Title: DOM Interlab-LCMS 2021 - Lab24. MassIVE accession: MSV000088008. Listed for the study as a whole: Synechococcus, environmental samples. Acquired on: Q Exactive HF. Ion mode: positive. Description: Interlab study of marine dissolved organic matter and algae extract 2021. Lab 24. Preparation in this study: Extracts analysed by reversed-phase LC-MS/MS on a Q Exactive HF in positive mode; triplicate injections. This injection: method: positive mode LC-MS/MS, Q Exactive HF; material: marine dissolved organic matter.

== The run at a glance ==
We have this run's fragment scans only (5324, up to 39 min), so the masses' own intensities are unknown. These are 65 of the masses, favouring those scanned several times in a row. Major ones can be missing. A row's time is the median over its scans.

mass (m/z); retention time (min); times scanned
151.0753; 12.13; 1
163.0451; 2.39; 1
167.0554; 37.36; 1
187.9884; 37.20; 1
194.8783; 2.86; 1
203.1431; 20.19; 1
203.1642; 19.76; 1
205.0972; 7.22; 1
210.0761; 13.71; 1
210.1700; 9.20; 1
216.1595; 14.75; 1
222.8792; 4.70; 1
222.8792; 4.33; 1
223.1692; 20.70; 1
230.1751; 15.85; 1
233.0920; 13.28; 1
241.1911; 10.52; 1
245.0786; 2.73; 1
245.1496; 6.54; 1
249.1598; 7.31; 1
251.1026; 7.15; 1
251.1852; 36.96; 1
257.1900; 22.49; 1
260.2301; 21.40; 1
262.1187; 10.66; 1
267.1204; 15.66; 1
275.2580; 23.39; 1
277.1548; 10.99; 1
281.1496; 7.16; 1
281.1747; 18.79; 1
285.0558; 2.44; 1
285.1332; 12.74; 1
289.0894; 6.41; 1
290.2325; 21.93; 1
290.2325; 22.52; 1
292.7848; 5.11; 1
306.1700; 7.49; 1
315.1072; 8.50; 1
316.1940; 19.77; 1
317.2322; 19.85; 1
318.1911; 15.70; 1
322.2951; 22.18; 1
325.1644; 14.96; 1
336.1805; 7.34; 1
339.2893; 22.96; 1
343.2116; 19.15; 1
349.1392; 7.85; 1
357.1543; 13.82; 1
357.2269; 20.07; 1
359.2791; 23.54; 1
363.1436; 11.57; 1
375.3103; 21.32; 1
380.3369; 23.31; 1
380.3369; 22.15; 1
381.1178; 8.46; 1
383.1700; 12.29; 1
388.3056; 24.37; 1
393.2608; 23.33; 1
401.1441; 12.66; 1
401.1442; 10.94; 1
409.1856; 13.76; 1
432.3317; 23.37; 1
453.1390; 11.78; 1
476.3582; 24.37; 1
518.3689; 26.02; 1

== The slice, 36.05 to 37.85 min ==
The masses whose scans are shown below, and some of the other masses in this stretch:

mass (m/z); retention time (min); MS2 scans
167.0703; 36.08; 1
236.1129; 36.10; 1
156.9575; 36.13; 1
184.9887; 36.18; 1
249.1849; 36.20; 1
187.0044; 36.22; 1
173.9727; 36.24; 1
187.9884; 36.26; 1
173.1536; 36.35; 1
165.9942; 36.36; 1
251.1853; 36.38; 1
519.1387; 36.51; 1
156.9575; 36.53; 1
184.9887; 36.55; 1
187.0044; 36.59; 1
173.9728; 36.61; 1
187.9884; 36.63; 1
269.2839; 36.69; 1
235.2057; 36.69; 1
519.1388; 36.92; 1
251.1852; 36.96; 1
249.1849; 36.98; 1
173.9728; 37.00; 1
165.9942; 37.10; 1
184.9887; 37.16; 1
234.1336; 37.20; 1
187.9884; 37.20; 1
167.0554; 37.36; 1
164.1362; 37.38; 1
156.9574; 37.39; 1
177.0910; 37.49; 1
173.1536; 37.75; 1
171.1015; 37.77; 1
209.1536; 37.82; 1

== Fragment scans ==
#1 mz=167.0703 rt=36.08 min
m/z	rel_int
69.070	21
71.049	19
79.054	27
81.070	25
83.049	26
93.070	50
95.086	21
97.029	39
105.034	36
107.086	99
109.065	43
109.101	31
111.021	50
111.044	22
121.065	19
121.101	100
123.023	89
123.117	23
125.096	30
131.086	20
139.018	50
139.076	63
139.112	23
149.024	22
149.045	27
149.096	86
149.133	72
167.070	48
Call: C9H11O3+; most likely C9H10O3 as [M+H]+. No structure assigned.

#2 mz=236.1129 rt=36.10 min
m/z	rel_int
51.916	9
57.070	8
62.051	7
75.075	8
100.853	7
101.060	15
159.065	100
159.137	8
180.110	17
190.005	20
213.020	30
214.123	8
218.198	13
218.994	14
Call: [M+NH4]+ of C9H14O6; best candidate, uncertain: triacetin, CC(=O)OCC(COC(C)=O)OC(C)=O. This spectrum alone may not be enough to confirm it. (p = 0.54).
Candidates for C9H14O6 [M+NH4]+, with the chance of each: 0.54 triacetin, CC(=O)OCC(COC(C)=O)OC(C)=O; 0.06 1,1-diacetyloxypropan-2-yl acetate, CC(=O)OC(C)C(OC(C)=O)OC(C)=O; 0.40 something else
Fragment ions: 159.065 C7H11O4+ (loss of C2H7NO2); 101.060 C5H9O2+; 57.070 C4H9+

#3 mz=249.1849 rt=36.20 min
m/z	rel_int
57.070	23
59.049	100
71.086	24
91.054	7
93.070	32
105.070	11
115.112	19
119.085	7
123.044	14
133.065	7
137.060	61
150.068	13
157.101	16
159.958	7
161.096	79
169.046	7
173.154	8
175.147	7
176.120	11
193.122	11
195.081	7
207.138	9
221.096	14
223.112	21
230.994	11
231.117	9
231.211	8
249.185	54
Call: C16H25O2+; most likely C16H24O2 as [M+H]+. No structure assigned. (p = 0.86).
Fragment ions: 249.185 precursor; 207.138 C13H19O2+ (loss of C3H6); 193.122 C12H17O2+ (loss of C4H8); 176.120 C12H16O+•; 175.147 C13H19+ (loss of C3H6O2); 173.154 C10H21O2+ (loss of C6H4); 161.096 C11H13O+ (loss of C5H12O); 150.068 C9H10O2+•; 137.060 C8H9O2+; 133.065 C9H9O+; 123.044 C7H7O2+; 119.085 C9H11+; 115.112 C7H15O+; 105.070 C8H9+; 93.070 C7H9+; 91.054 C7H7+; 71.086 C5H11+; 59.049 C3H7O+; 57.070 C4H9+

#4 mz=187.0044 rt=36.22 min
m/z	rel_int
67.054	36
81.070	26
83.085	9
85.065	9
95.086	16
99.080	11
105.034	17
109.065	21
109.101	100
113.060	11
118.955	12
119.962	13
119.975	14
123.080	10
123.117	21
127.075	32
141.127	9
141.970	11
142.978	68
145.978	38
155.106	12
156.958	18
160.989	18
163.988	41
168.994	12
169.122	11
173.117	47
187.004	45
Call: Losses from the precursor: H2O to 168.994. Small ions: 67.054 C5H7+. No formula scored well. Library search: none.

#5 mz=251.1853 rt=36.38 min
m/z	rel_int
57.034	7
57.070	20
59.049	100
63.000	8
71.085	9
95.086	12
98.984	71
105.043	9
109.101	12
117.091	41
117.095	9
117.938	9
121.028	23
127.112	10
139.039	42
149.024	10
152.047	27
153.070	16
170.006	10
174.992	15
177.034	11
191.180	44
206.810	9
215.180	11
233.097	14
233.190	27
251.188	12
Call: [M+H]+ of C12H26O5; a weak lead is Tetrapropylene glycol, CC(O)COC(C)COC(C)COC(C)CO or something close to it.

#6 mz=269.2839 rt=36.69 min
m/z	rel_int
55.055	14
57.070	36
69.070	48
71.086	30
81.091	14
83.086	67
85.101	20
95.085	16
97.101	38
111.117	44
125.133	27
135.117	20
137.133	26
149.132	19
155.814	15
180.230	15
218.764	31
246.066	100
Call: C18H37O+; most likely C18H36O as [M+H]+. No structure assigned. (p = 0.76).
Fragment ions: 137.133 C10H17+; 125.133 C9H17+; 111.117 C8H15+; 97.101 C7H13+; 95.085 C7H11+; 85.101 C6H13+; 83.086 C6H11+; 71.086 C5H11+; 69.070 C5H9+; 57.070 C4H9+; 55.055 C4H7+

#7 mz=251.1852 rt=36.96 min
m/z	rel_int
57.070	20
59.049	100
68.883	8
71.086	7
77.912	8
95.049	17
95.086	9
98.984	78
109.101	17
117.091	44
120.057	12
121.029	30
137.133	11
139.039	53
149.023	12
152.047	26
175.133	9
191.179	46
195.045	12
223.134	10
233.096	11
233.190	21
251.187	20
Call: [M+H]+ of C12H26O5; a weak lead is Tetrapropylene glycol, CC(O)COC(C)COC(C)COC(C)CO or something close to it.

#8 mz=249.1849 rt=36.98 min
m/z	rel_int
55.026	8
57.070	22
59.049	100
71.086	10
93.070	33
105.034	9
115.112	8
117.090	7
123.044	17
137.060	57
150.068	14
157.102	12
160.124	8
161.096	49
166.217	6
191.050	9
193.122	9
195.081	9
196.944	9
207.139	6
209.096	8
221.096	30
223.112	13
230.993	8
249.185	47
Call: C16H25O2+; most likely C16H24O2 as [M+H]+. No structure assigned. (p = 0.86).
Fragment ions: 249.185 precursor; 193.122 C12H17O2+ (loss of C4H8); 161.096 C11H13O+ (loss of C5H12O); 150.068 C9H10O2+•; 137.060 C8H9O2+; 123.044 C7H7O2+; 117.090 C6H13O2+; 115.112 C7H15O+; 105.034 C7H5O+; 93.070 C7H9+; 71.086 C5H11+; 59.049 C3H7O+; 57.070 C4H9+

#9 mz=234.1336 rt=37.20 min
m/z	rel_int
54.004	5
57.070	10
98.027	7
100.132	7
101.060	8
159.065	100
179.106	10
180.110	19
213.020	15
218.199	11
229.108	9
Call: C10H20NO5+; most likely C10H16O5 as [M+NH4]+. No structure assigned. (p = 0.88).
Candidates for C10H16O5 [M+NH4]+, with the chance of each: 0.16 (2-acetyloxy-3-prop-2-enoxypropyl) acetate, C=CCOCC(COC(C)=O)OC(C)=O; 0.84 something else
Fragment ions: 159.065 C7H11O4+ (loss of C3H9NO); 101.060 C5H9O2+; 57.070 C4H9+

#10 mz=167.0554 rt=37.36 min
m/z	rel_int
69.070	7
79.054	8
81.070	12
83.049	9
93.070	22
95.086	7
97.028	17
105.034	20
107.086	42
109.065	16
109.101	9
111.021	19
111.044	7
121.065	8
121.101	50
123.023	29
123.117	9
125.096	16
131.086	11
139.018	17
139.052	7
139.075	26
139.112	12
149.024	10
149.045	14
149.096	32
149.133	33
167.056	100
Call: Losses from the precursor: H2O to 149.045. Small ions: 149.045 C5H9O5+. No formula scored well. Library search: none.

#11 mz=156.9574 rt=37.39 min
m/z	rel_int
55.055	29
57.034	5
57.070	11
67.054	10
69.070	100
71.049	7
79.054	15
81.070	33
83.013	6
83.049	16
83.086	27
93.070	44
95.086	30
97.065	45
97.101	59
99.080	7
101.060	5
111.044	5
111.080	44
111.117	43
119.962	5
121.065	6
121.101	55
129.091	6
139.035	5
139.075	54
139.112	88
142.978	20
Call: No formula scored well. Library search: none.

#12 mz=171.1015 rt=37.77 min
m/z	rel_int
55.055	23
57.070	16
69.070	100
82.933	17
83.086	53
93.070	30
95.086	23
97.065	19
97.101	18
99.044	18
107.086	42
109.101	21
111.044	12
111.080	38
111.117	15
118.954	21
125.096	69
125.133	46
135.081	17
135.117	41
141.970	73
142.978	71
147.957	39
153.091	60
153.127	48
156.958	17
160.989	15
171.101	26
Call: C9H15O3+; most likely C9H14O3 as [M+H]+. No structure assigned. (p = 0.89).
Fragment ions: 171.101 precursor; 153.091 C9H13O2+ (loss of H2O); 135.081 C9H11O+ (loss of 2 H2O); 125.096 C8H13O+ (loss of CH2O2); 111.080 C7H11O+ (loss of C2H4O2); 111.044 C6H7O2+ (loss of C3H8O); 109.101 C8H13+ (loss of CH2O3); 107.086 C8H11+ (loss of CH2O2 + H2O); 99.044 C5H7O2+ (loss of C4H8O); 97.101 C7H13+ (loss of C2H2O3); 97.065 C6H9O+ (loss of C3H6O2); 95.086 C7H11+ (loss of C2H4O3); 93.070 C7H9+ (loss of C2H6O3); 83.086 C6H11+ (loss of C3H4O3); 69.070 C5H9+; 57.070 C4H9+; 55.055 C4H7+

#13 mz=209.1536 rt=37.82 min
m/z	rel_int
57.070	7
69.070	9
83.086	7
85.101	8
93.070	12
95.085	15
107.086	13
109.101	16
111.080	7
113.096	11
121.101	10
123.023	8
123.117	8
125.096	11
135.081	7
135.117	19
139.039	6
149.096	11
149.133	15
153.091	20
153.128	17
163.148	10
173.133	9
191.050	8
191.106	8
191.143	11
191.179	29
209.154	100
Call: Composition C13H21O2+; not identified further. (p = 1.00).
Fragment ions: 209.154 precursor; 191.143 C13H19O+ (loss of H2O); 173.133 C13H17+ (loss of 2 H2O); 163.148 C12H19+ (loss of CH2O2); 153.128 C10H17O+ (loss of C3H4O); 153.091 C9H13O2+ (loss of C4H8); 149.133 C11H17+ (loss of C2H4O2); 149.096 C10H13O+ (loss of C3H8O); 135.117 C10H15+ (loss of C3H6O2); 135.081 C9H11O+ (loss of C4H10O); 125.096 C8H13O+ (loss of C5H8O); 123.117 C9H15+ (loss of C4H6O2); 121.101 C9H13+ (loss of C4H8O2); 113.096 C7H13O+ (loss of C6H8O); 111.080 C7H11O+ (loss of C6H10O); 109.101 C8H13+; 107.086 C8H11+; 95.085 C7H11+; 93.070 C7H9+; 85.101 C6H13+; 83.086 C6H11+; 69.070 C5H9+; 57.070 C4H9+

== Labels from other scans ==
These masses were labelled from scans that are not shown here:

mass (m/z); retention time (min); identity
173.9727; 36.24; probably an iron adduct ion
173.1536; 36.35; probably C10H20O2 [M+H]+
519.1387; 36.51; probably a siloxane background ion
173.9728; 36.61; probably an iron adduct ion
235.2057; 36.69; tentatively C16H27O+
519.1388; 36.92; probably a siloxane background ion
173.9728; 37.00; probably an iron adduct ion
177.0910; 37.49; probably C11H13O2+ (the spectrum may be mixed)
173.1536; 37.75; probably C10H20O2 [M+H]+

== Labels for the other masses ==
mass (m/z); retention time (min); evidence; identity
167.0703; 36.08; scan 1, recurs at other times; probably C9H10O3 [M+H]+ (perhaps background, or a peak's tail)
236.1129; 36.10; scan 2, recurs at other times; tentatively triacetin, C9H14O6 [M+NH4]+ (perhaps background, or a peak's tail)
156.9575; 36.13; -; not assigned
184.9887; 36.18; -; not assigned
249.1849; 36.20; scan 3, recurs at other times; probably C16H24O2 [M+H]+ (perhaps background, or a peak's tail)
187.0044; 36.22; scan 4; not assigned
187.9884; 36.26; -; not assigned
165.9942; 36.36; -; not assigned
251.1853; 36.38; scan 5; tentatively Tetrapropylene glycol or an isomer, C12H26O5 [M+H]+, usually a lab contaminant
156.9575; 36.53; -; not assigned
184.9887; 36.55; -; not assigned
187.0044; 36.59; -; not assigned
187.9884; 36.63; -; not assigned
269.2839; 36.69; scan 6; probably C18H36O [M+H]+
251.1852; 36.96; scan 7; tentatively Tetrapropylene glycol or an isomer, C12H26O5 [M+H]+, usually a lab contaminant
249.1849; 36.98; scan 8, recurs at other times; probably C16H24O2 [M+H]+ (perhaps background, or a peak's tail)
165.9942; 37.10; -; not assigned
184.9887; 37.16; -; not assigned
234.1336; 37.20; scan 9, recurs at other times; probably C10H16O5 [M+NH4]+ (perhaps background, or a peak's tail)
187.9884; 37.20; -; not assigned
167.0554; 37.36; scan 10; not assigned
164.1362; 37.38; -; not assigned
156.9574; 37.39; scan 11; not assigned
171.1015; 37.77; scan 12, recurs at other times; probably C9H14O3 [M+H]+ (perhaps background, or a peak's tail)
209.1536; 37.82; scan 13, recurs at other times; C13H21O2+ (perhaps background, or a peak's tail)